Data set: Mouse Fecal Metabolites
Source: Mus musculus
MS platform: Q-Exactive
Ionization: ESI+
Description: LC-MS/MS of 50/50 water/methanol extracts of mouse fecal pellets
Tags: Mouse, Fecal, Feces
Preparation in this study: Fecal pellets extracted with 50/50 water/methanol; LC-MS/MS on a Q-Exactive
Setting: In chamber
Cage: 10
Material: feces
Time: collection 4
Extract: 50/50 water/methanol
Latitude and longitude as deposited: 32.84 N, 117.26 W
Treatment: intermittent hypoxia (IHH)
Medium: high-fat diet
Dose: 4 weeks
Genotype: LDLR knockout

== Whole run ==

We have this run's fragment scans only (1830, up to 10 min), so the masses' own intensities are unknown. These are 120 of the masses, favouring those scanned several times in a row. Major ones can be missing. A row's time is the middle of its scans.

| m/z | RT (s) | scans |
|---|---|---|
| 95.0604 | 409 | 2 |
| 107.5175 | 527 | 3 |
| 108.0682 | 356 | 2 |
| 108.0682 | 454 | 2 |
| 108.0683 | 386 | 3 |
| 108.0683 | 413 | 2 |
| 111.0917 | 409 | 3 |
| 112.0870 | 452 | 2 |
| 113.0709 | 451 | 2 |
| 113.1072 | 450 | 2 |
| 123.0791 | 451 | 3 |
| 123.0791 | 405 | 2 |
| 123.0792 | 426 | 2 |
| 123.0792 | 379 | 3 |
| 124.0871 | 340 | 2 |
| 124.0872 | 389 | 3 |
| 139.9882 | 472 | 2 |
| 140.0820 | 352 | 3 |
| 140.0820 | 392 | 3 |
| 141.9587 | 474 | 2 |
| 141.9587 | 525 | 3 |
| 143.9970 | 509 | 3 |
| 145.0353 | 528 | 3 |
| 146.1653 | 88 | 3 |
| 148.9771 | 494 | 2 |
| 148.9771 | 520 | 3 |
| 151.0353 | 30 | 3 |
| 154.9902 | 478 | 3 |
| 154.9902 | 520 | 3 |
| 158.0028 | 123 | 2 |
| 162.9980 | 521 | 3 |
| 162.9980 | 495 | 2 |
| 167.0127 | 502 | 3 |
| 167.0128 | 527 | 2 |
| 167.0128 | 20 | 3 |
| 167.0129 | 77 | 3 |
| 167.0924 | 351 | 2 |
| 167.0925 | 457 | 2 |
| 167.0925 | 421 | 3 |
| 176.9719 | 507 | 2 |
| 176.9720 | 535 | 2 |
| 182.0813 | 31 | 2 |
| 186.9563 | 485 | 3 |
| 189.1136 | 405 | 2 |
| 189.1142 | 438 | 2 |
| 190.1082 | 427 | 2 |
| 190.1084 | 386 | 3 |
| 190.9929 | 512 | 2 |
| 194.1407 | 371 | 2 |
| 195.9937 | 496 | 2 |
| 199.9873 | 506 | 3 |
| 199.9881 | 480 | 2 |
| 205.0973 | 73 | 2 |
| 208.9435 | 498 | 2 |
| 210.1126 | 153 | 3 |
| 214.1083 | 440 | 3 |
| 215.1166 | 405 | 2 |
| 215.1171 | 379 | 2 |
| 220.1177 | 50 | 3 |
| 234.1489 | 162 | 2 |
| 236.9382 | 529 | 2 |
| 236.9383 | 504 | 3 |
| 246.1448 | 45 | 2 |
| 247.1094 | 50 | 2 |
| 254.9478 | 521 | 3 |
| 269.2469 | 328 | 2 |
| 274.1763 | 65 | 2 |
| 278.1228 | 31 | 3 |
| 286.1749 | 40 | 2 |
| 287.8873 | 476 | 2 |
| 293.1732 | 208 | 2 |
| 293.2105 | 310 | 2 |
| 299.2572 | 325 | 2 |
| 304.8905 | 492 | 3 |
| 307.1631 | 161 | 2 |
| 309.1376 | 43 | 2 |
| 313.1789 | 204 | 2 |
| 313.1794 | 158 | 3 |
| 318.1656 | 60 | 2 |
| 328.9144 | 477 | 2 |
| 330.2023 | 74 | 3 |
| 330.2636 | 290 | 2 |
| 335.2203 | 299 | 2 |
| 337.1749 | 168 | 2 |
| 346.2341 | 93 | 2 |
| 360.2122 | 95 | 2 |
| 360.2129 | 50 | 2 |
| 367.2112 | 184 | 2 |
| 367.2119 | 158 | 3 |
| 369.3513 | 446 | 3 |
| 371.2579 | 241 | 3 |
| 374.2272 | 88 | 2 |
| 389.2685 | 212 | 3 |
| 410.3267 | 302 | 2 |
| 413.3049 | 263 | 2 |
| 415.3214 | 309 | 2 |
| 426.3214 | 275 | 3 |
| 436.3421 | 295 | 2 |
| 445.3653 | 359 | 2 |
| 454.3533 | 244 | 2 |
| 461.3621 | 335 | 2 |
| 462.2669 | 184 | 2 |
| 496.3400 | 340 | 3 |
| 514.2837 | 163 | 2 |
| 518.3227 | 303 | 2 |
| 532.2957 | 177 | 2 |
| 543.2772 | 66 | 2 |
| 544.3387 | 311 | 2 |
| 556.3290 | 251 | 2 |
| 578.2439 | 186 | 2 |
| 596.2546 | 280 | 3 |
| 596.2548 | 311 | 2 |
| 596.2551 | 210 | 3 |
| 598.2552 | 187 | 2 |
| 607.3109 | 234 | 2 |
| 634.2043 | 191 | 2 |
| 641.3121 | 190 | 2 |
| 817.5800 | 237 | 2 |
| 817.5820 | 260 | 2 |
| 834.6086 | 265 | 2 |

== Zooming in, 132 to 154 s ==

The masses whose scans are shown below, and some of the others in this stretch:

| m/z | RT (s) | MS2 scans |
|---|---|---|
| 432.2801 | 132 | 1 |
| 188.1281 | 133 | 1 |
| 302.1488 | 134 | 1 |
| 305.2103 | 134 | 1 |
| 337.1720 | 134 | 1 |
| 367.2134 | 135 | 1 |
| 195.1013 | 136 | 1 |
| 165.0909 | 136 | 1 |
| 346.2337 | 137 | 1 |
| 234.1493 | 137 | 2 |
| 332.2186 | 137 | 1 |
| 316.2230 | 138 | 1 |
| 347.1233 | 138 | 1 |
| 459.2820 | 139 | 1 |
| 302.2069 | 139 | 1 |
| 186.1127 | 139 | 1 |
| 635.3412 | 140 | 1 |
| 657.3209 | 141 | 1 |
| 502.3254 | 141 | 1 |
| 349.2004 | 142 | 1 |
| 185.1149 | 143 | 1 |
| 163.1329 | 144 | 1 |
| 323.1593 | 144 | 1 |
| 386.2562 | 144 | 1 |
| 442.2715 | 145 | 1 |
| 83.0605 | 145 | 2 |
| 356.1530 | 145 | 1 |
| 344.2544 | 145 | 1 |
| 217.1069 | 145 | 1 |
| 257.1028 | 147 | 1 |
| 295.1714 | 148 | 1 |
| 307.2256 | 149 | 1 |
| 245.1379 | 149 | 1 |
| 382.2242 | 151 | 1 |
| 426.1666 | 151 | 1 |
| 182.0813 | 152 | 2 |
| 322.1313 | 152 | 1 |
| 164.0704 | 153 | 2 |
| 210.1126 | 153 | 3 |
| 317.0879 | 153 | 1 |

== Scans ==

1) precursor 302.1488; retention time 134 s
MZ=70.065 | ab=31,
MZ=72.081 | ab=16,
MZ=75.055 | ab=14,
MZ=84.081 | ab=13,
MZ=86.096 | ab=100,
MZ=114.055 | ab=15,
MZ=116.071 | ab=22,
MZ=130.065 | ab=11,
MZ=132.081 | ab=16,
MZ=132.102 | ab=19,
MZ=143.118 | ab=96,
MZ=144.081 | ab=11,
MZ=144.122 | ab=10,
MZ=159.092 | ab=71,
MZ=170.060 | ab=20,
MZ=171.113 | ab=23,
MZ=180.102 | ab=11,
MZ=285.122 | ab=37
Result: Likely trp-pro, NC(Cc1c[nH]c2ccccc12)C(=O)N1CCCC1C(=O)O or a close isomer (C16H19N3O3, [M+H]+). Estimated probability 0.79. Likely class: Carboxylic acids and derivatives.
Peak formulas, by exact mass:
  285.122 C16H17N2O3+ (loss of NH3)
  180.102 C10H14NO2+ (loss of C6H6N2O)
  171.113 C8H15N2O2+ (loss of C8H5NO)
  170.060 C11H8NO+ (loss of C5H12N2O2)
  159.092 C10H11N2+ (loss of C6H9NO3)
  144.081 C10H10N+ (loss of C6H10N2O3)
  143.118 C7H15N2O+ (loss of C9H5NO2)
  132.102 C6H14NO2+ (loss of C10H6N2O)
  132.081 C9H10N+ (loss of C7H10N2O3)
  130.065 C9H8N+ (loss of C7H12N2O3)
  116.071 C5H10NO2+ (loss of C11H10N2O)
  114.055 C5H8NO2+ (loss of C11H12N2O)
  86.096 C5H12N+
  84.081 C5H10N+
  75.055 C2H7N2O+
  72.081 C4H10N+
  70.065 C4H8N+

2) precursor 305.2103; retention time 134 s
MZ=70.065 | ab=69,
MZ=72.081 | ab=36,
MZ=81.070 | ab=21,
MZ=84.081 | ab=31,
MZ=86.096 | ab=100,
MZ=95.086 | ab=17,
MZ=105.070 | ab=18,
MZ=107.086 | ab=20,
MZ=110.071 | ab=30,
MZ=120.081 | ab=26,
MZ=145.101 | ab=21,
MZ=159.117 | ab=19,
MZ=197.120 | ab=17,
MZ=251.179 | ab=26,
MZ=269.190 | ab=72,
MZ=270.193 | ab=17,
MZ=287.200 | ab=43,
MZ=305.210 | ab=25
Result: Mass differences fit H2O to 287.200, 2 H2O to 269.190, 3 H2O to 251.179. Low-mass fragments fit 159.117 C12H15+, 145.101 C11H13+, 107.086 C8H11+, 105.070 C8H9+, 95.086 C7H11+, 86.096 C5H12N+, 84.081 C5H10N+, 81.070 C6H9+, 72.081 C4H10N+, 70.065 C4H8N+.

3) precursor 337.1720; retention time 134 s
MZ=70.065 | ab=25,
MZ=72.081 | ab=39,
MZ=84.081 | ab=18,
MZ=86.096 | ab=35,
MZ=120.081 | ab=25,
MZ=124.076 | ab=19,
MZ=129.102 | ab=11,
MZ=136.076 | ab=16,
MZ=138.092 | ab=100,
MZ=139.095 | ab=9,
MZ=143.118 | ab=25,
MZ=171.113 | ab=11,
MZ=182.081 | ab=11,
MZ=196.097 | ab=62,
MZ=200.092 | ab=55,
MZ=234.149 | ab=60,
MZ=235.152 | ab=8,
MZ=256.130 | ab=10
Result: Tentative composition C15H26N2NaO5+. Another ion of the same compound would help confirm this. Estimated probability 0.87.
Peak formulas, by exact mass:
  234.149 C14H20NO2+
  200.092 C9H14NO4+ (loss of C6H12NNaO)
  196.097 C10H14NO3+ (loss of C5H12NNaO2)
  182.081 C9H12NO3+ (loss of C6H14NNaO2)
  171.113 C8H15N2O2+ (loss of C7H11NaO3)
  143.118 C7H15N2O+ (loss of C8H11NaO4)
  138.092 C8H12NO+ (loss of C7H14NNaO4)
  136.076 C8H10NO+
  129.102 C6H13N2O+
  124.076 C7H10NO+
  120.081 C8H10N+
  86.096 C5H12N+
  84.081 C5H10N+
  72.081 C4H10N+
  70.065 C4H8N+

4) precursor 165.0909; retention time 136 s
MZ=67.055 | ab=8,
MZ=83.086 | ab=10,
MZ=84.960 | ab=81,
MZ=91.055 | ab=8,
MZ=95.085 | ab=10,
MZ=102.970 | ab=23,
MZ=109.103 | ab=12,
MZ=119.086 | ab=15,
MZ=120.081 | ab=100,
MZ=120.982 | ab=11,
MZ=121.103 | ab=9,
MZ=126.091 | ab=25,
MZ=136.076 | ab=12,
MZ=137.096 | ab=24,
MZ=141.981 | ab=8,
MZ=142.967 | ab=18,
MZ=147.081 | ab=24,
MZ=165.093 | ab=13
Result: Mass differences fit H2O to 147.081, CO to 137.096, CH2O2 to 119.086. Low-mass fragments fit 136.076 C8H10NO+, 120.081 C8H10N+, 119.086 C9H11+, 95.085 C7H11+, 91.055 C7H7+, 83.086 C6H11+, 67.055 C5H7+.

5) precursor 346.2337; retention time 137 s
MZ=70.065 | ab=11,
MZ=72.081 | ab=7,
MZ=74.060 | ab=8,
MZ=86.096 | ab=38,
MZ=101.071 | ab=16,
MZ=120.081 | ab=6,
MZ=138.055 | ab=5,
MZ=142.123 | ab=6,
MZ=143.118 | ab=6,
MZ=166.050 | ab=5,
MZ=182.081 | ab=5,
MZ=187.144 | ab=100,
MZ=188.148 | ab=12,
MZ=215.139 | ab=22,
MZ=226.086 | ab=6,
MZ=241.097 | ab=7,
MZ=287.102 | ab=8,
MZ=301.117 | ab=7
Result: C16H32N3O5+; most likely C16H31N3O5 as [M+H]+. No structure assigned. Estimated probability 0.94. Likely class: Polypeptides.
Candidates for C16H31N3O5 [M+H]+, with the chance of each:
  Thr-Ile-Ile, CCC(C)C(NC(=O)C(NC(=O)C(N)C(C)O)C(C)CC)C(=O)O, p=0.13
  Thr-Ile-Leu, CCC(C)C(NC(=O)C(N)C(C)O)C(=O)NC(CC(C)C)C(=O)O, p=0.07
  Thr-Leu-Ile, CCC(C)C(NC(=O)C(CC(C)C)NC(=O)C(N)C(C)O)C(=O)O, p=0.05
  other, p=0.75
Peak formulas, by exact mass:
  215.139 C10H19N2O3+ (loss of C6H13NO2)
  187.144 C9H19N2O2+ (loss of C7H13NO3)
  182.081 C9H12NO3+
  166.050 C8H8NO3+
  143.118 C7H15N2O+
  142.123 C8H16NO+
  138.055 C7H8NO2+
  120.081 C8H10N+
  101.071 C4H9N2O+
  86.096 C5H12N+
  74.060 C3H8NO+
  72.081 C4H10N+
  70.065 C4H8N+

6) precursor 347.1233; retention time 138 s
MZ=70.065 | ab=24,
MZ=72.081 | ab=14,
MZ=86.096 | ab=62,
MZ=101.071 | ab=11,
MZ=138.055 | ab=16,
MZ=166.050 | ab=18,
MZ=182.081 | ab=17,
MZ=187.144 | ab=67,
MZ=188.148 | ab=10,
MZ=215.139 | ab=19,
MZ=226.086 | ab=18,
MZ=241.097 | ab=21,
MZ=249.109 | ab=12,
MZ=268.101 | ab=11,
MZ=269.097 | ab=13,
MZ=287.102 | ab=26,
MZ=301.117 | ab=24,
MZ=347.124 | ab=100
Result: Tentative composition C17H19N2O6+. Estimated probability 0.78.
Peak formulas, by exact mass:
  347.124 C17H19N2O6+ (precursor)
  301.117 C16H17N2O4+ (loss of CH2O2)
  287.102 C15H15N2O4+ (loss of C2H4O2)
  241.097 C14H13N2O2+ (loss of C3H6O4)
  226.086 C14H12NO2+ (loss of C3H7NO4)
  182.081 C9H12NO3+ (loss of C8H7NO3)
  166.050 C8H8NO3+ (loss of C9H11NO3)
  138.055 C7H8NO2+
  101.071 C4H9N2O+
  86.096 C5H12N+
  72.081 C4H10N+
  70.065 C4H8N+

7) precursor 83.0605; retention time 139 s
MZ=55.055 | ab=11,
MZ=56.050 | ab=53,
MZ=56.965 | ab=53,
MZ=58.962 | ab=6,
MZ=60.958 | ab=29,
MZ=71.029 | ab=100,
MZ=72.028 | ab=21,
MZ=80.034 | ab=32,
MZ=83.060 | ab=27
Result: Ion formula C4H7N2+; adduct and structure open. This scan alone may not settle the call. Some main peaks are unassigned, so the spectrum may be mixed.

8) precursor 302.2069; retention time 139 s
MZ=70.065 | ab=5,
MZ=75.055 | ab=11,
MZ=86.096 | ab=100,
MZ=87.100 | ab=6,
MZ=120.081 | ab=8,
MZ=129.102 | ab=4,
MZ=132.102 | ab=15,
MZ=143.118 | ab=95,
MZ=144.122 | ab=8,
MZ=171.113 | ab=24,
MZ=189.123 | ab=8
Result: C14H28N3O4+; most likely C14H27N3O4 as [M+H]+. No structure assigned. Estimated probability 0.99.
Candidates for C14H27N3O4 [M+H]+, with the chance of each:
  Gly-Ile-Ile, CCC(C)C(NC(=O)C(NC(=O)CN)C(C)CC)C(=O)O, p=0.17
  Gly-Leu-Ile, CCC(C)C(NC(=O)C(CC(C)C)NC(=O)CN)C(=O)O, p=0.05
  Gly-Ile-Leu, CCC(C)C(NC(=O)CN)C(=O)NC(CC(C)C)C(=O)O, p=0.04
  other, p=0.74
Peak formulas, by exact mass:
  189.123 C8H17N2O3+ (loss of C6H11NO)
  171.113 C8H15N2O2+ (loss of C6H13NO2)
  143.118 C7H15N2O+ (loss of C7H13NO3)
  132.102 C6H14NO2+ (loss of C8H14N2O2)
  129.102 C6H13N2O+ (loss of C8H15NO3)
  120.081 C8H10N+
  86.096 C5H12N+
  75.055 C2H7N2O+
  70.065 C4H8N+

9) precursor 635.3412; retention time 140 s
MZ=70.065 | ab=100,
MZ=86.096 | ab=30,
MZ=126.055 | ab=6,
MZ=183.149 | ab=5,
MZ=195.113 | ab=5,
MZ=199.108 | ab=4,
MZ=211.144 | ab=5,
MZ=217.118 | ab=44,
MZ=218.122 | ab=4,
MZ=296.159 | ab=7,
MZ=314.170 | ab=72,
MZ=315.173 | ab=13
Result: C30H47N6O9+; most likely C30H46N6O9 as [M+H]+. No structure assigned. Estimated probability 0.78.
Candidates for C30H46N6O9 [M+H]+, with the chance of each:
  CC(C)CC(NC(=O)C1CCCN1C(=O)C1CCC(=O)N1)C(=O)N1CCCC1C(=O)N1CCCC1C(=O)NC(C(=O)O)C(C)O (in silico), p=0.12
  other, p=0.88
Peak formulas, by exact mass:
  314.170 C14H24N3O5+
  296.159 C14H22N3O4+
  217.118 C9H17N2O4+
  211.144 C11H19N2O2+
  199.108 C9H15N2O3+
  195.113 C10H15N2O2+
  183.149 C10H19N2O+
  126.055 C6H8NO2+
  86.096 C5H12N+
  70.065 C4H8N+

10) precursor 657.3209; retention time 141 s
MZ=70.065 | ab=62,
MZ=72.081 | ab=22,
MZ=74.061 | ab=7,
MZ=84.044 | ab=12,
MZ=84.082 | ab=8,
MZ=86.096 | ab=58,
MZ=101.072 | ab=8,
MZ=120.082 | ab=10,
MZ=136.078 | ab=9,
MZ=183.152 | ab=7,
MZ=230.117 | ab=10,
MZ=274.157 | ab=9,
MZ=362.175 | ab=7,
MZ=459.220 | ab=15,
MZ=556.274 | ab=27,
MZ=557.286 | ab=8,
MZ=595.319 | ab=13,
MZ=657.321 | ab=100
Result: Comes out with scan 9, and the two masses fit one molecule, C30H46N6O9, as [M+H]+ there and [M+Na]+ here. So this ion is probably C30H46N6NaO9+.
Peak formulas, by exact mass:
  657.321 C30H46N6NaO9+ (precursor)
  230.117 C14H16NO2+
  101.072 C4H9N2O+
  86.096 C5H12N+
  84.082 C5H10N+
  84.044 C4H6NO+
  74.061 C3H8NO+
  72.081 C4H10N+
  70.065 C4H8N+

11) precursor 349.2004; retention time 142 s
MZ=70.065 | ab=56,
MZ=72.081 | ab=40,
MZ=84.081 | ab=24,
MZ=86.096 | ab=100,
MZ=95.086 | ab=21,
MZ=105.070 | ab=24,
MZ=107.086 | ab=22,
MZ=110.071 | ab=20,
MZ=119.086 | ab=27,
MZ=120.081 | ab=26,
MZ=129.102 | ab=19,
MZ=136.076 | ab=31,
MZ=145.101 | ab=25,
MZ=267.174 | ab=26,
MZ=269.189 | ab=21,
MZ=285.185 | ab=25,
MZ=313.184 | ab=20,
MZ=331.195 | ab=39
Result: Mass differences fit CH2O2 + H2O to 285.185. Low-mass fragments fit 145.101 C11H13+, 120.081 C8H10N+, 119.086 C9H11+, 107.086 C8H11+, 105.070 C8H9+, 95.086 C7H11+, 86.096 C5H12N+, 84.081 C5H10N+, 72.081 C4H10N+, 70.065 C4H8N+.

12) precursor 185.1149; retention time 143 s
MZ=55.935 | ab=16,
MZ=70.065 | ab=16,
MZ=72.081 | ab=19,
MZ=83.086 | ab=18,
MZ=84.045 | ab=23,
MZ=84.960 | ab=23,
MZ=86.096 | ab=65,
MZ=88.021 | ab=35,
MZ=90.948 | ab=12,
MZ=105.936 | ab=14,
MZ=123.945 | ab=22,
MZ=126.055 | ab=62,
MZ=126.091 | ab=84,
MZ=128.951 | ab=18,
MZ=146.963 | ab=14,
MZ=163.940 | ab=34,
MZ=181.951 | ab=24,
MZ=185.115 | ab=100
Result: No confident match or formula.

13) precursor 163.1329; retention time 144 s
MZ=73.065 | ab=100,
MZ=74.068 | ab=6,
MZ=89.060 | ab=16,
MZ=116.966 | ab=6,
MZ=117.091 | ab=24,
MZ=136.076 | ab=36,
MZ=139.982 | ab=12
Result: [M+H]+ of C8H18O3, probably Diethylene glycol diethyl ether, CCOCCOCCOCC. Estimated probability 0.72. Likely class: Organooxygen compounds.
Candidates for C8H18O3 [M+H]+, with the chance of each:
  Diethylene glycol diethyl ether, CCOCCOCCOCC, p=0.72
  other, p=0.28
Peak formulas, by exact mass:
  117.091 C6H13O2+ (loss of C2H6O)
  89.060 C4H9O2+ (loss of C4H10O)
  73.065 C4H9O+ (loss of C4H10O2)

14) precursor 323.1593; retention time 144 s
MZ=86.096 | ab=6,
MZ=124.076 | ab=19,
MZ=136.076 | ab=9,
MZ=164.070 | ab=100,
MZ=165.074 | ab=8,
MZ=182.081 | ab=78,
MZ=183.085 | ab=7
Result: Tentative composition C16H23N2O5+. Estimated probability 0.51.
Peak formulas, by exact mass:
  182.081 C9H12NO3+ (loss of C7H11NO2)
  164.070 C9H10NO2+ (loss of C7H13NO3)
  136.076 C8H10NO+ (loss of C8H13NO4)
  124.076 C7H10NO+ (loss of C9H13NO4)
  86.096 C5H12N+

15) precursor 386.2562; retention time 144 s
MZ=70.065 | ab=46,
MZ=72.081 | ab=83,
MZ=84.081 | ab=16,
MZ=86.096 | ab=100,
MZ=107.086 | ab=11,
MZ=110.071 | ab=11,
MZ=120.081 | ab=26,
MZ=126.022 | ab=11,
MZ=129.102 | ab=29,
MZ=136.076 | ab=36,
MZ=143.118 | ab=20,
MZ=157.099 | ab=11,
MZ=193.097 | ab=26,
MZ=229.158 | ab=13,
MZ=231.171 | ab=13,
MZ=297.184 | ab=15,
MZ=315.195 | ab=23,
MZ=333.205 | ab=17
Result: Low-mass fragments fit 120.081 C8H10N+, 107.086 C8H11+, 86.096 C5H12N+, 84.081 C5H10N+, 72.081 C4H10N+, 70.065 C4H8N+.

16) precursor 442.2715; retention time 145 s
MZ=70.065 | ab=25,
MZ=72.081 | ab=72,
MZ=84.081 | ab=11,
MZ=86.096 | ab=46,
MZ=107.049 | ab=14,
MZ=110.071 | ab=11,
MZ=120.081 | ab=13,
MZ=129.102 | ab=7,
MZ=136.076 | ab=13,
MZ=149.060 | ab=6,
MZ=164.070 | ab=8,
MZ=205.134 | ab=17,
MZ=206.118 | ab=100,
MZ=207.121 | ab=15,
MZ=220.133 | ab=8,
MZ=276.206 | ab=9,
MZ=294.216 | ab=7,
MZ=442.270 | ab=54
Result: C25H36N3O4+; most likely C25H35N3O4 as [M+H]+. No structure assigned. Estimated probability 0.85.
Candidates for C25H35N3O4 [M+H]+, with the chance of each:
  NCCCCN(CCCNC(=O)CCc1ccc(O)cc1)C(=O)CCc1ccc(O)cc1 (in silico), p=0.09
  O=C(CCc1ccc(O)cc1)NCCCCNCCCNC(=O)CCc1ccc(O)cc1 (in silico), p=0.05
  other, p=0.86
Peak formulas, by exact mass:
  442.270 C25H36N3O4+ (precursor)
  294.216 C16H28N3O2+ (loss of C9H8O2)
  276.206 C16H26N3O+ (loss of C9H10O3)
  220.133 C13H18NO2+
  206.118 C12H16NO2+
  205.134 C12H17N2O+
  164.070 C9H10NO2+
  149.060 C9H9O2+
  136.076 C8H10NO+
  129.102 C6H13N2O+
  120.081 C8H10N+
  110.071 C5H8N3+
  107.049 C7H7O+
  86.096 C5H12N+
  84.081 C5H10N+
  72.081 C4H10N+
  70.065 C4H8N+

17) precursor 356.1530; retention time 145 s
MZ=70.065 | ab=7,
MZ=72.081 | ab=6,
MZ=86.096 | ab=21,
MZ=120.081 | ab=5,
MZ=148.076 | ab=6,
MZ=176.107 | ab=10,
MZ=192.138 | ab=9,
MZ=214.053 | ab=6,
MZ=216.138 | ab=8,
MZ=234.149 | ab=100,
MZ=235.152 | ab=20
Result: Low-mass fragments fit 86.096 C5H12N+, 72.081 C4H10N+, 70.065 C4H8N+. Ranked ion formulas (unconfirmed): C17H26NO5S+ 0.38.

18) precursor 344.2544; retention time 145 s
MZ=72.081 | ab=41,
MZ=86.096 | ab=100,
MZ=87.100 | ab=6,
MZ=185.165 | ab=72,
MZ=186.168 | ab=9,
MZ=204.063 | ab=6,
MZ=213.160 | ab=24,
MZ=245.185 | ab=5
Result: C17H34N3O4+; most likely C17H33N3O4 as [M+H]+. No structure assigned. Estimated probability 0.99. Likely class: Polypeptides.
Candidates for C17H33N3O4 [M+H]+, with the chance of each:
  Val-Ile-Ile, CCC(C)C(NC(=O)C(NC(=O)C(N)C(C)C)C(C)CC)C(=O)O, p=0.06
  Val-Ile-Leu, CCC(C)C(NC(=O)C(N)C(C)C)C(=O)NC(CC(C)C)C(=O)O, p=0.04
  Val-Leu-Ile, CCC(C)C(NC(=O)C(CC(C)C)NC(=O)C(N)C(C)C)C(=O)O, p=0.03
  other, p=0.87
Peak formulas, by exact mass:
  245.185 C12H25N2O3+ (loss of C5H9NO)
  213.160 C11H21N2O2+ (loss of C6H13NO2)
  185.165 C10H21N2O+ (loss of C7H13NO3)
  86.096 C5H12N+
  72.081 C4H10N+

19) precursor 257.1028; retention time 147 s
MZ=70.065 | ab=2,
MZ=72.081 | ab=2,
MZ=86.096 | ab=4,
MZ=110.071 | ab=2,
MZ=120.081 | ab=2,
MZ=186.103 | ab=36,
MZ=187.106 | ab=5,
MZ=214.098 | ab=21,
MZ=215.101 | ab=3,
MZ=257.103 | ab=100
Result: [M+H]+ of C13H12N4O2, probably Lumiflavin, Cc1cc2nc3c(O)nc(=O)nc-3n(C)c2cc1C. Estimated probability 0.80. Likely class: Pteridines and derivatives.
Candidates for C13H12N4O2 [M+H]+, with the chance of each:
  Lumiflavin, Cc1cc2nc3c(O)nc(=O)nc-3n(C)c2cc1C, p=0.80
  other, p=0.20
Peak formulas, by exact mass:
  257.103 C13H13N4O2+ (precursor)
  214.098 C12H12N3O+ (loss of HNCO)
  186.103 C11H12N3+ (loss of C2HNO2)
  120.081 C8H10N+ (loss of C5H3N3O2)
  110.071 C5H8N3+ (loss of C8H5NO2)
  70.065 C4H8N+ (loss of C9H5N3O2)

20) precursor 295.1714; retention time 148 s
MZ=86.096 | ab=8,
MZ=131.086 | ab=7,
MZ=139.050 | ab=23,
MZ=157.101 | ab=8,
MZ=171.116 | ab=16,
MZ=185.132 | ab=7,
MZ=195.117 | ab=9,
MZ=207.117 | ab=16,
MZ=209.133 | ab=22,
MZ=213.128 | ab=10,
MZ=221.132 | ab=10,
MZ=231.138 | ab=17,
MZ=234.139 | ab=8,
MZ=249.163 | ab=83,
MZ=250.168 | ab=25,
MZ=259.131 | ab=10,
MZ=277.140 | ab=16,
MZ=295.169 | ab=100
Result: Low-mass fragments fit 131.086 C10H11+, 86.096 C5H12N+.

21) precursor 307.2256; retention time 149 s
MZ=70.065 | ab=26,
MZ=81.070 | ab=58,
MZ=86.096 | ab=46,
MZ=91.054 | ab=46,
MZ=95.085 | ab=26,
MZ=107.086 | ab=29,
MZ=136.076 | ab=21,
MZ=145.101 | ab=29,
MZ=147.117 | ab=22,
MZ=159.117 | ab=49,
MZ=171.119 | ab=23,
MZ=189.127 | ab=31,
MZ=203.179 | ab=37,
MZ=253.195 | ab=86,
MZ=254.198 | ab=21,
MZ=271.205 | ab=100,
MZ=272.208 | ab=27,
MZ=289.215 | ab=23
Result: Mass differences fit H2O to 289.215, 2 H2O to 271.205, 3 H2O to 253.195. Low-mass fragments fit 159.117 C12H15+, 147.117 C11H15+, 145.101 C11H13+, 107.086 C8H11+, 95.085 C7H11+, 91.054 C7H7+, 86.096 C5H12N+, 81.070 C6H9+, 70.065 C4H8N+.

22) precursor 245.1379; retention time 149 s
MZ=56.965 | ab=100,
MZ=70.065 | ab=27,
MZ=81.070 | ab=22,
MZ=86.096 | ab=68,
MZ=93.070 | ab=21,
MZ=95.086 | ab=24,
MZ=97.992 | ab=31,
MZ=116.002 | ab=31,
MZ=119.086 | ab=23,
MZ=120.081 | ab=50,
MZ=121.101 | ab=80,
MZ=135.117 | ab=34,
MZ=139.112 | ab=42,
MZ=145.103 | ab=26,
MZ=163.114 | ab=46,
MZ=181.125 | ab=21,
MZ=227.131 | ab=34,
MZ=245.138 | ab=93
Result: Low-mass fragments fit 135.117 C10H15+, 121.101 C9H13+, 120.081 C8H10N+, 119.086 C9H11+, 95.086 C7H11+, 93.070 C7H9+, 86.096 C5H12N+, 81.070 C6H9+, 70.065 C4H8N+.

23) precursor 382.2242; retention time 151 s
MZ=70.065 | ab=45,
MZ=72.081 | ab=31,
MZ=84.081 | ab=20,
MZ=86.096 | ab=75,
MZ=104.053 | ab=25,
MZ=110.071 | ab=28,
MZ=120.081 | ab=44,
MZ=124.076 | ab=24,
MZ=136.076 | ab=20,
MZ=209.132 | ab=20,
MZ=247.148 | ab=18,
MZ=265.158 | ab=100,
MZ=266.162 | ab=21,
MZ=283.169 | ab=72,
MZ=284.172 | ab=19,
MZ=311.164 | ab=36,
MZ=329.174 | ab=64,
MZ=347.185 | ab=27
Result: Tentative composition C20H32NO6+. This scan alone may not settle the call. Estimated probability 0.74.
Peak formulas, by exact mass:
  347.185 C20H27O5+ (loss of H2O + NH3)
  329.174 C20H25O4+ (loss of 2 H2O + NH3)
  311.164 C20H23O3+
  283.169 C19H23O2+
  265.158 C19H21O+
  247.148 C19H19+
  209.132 C16H17+

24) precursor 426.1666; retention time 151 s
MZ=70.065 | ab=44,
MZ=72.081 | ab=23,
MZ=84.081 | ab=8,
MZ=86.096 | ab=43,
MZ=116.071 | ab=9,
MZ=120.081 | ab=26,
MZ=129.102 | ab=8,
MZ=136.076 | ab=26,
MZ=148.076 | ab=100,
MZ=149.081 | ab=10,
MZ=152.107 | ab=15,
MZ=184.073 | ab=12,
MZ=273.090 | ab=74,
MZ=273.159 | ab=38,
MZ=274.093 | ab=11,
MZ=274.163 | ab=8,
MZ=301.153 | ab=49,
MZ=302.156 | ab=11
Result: Low-mass fragments fit 120.081 C8H10N+, 116.071 C5H10NO2+, 86.096 C5H12N+, 84.081 C5H10N+, 72.081 C4H10N+, 70.065 C4H8N+. Ranked ion formulas (unconfirmed): C22H24N3O6+ 0.16.

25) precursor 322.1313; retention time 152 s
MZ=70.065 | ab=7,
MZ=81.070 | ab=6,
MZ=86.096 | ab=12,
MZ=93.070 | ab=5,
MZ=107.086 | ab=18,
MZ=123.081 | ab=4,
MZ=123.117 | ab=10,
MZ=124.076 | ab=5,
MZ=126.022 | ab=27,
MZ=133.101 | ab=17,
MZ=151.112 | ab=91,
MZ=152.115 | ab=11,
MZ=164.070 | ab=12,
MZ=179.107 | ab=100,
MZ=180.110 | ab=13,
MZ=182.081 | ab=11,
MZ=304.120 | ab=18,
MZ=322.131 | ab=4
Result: Tentative composition C13H24NO6S+. Estimated probability 0.73.
Peak formulas, by exact mass:
  322.131 C13H24NO6S+ (precursor)
  304.120 C13H22NO5S+ (loss of H2O)
  182.081 C9H12NO3+
  179.107 C11H15O2+
  164.070 C9H10NO2+
  151.112 C10H15O+ (loss of C3H9NO5S)
  133.101 C10H13+
  126.022 C2H8NO3S+ (loss of C11H16O3)
  124.076 C7H10NO+ (loss of C6H14O5S)
  123.117 C9H15+ (loss of C4H9NO6S)
  123.081 C8H11O+ (loss of C5H13NO5S)
  107.086 C8H11+
  93.070 C7H9+
  86.096 C5H12N+
  81.070 C6H9+
  70.065 C4H8N+

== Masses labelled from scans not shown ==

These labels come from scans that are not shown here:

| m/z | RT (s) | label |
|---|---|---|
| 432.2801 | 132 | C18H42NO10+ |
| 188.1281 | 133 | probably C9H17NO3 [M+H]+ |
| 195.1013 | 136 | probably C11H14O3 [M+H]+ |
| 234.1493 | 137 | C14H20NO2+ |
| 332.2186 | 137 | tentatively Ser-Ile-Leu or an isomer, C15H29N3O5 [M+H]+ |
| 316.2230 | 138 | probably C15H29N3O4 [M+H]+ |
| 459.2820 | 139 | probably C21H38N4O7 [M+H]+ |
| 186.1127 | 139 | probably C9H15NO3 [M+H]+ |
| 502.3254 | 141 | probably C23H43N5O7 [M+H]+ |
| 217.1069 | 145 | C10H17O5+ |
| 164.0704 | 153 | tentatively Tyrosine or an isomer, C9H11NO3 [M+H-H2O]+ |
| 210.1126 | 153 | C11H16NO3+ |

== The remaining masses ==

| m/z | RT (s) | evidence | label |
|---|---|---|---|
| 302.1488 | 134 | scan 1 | likely trp-pro or an isomer, C16H19N3O3 [M+H]+ |
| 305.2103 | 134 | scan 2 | no label |
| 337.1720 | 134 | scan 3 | tentatively C15H26N2NaO5+ |
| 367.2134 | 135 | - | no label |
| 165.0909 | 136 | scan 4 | no label |
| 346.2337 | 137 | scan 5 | probably C16H31N3O5 [M+H]+ |
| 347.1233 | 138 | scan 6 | tentatively C17H19N2O6+ |
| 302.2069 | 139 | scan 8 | probably C14H27N3O4 [M+H]+ |
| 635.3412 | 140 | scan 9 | probably C30H46N6O9 [M+H]+ |
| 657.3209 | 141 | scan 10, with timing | probably [M+Na]+ of the molecule that gives 635.3412 (C30H46N6O9) |
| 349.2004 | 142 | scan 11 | no label |
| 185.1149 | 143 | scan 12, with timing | probably [M+Na]+ of the molecule that gives 163.1329 (likely Diethylene glycol diethyl ether), usually a lab contaminant |
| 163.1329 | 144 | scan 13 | likely Diethylene glycol diethyl ether, C8H18O3 [M+H]+, usually a lab contaminant |
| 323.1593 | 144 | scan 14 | tentatively C16H23N2O5+ |
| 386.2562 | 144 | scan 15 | no label |
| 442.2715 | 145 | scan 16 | probably C25H35N3O4 [M+H]+ |
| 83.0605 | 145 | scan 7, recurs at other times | probably C4H7N2+ (the spectrum may be mixed) (perhaps background, or a peak's tail) |
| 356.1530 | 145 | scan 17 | no label |
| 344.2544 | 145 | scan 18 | probably C17H33N3O4 [M+H]+ |
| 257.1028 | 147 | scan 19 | likely Lumiflavin, C13H12N4O2 [M+H]+ |
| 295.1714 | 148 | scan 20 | no label |
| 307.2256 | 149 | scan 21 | no label |
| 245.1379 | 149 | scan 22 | no label |
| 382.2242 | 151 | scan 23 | tentatively C20H32NO6+ |
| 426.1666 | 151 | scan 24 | no label |
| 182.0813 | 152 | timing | probably [M+H]+ of the molecule that gives 164.0704 (tentatively Tyrosine or an isomer) |
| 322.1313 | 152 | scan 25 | tentatively C13H24NO6S+ |
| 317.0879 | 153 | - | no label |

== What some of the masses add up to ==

- At 140 s, 2 masses probably come from one molecule, C30H46N6O9: 635.3412 [M+H]+ and 657.3209 [M+Na]+.
- At 144 s, 2 masses probably come from one molecule, likely Diethylene glycol diethyl ether (C8H18O3), usually a lab contaminant: 163.1329 [M+H]+ and 185.1149 [M+Na]+.
- At 153 s, 2 masses probably come from one molecule, tentatively Tyrosine or an isomer (C9H11NO3): 164.0704 [M+H-H2O]+ and 182.0813 [M+H]+.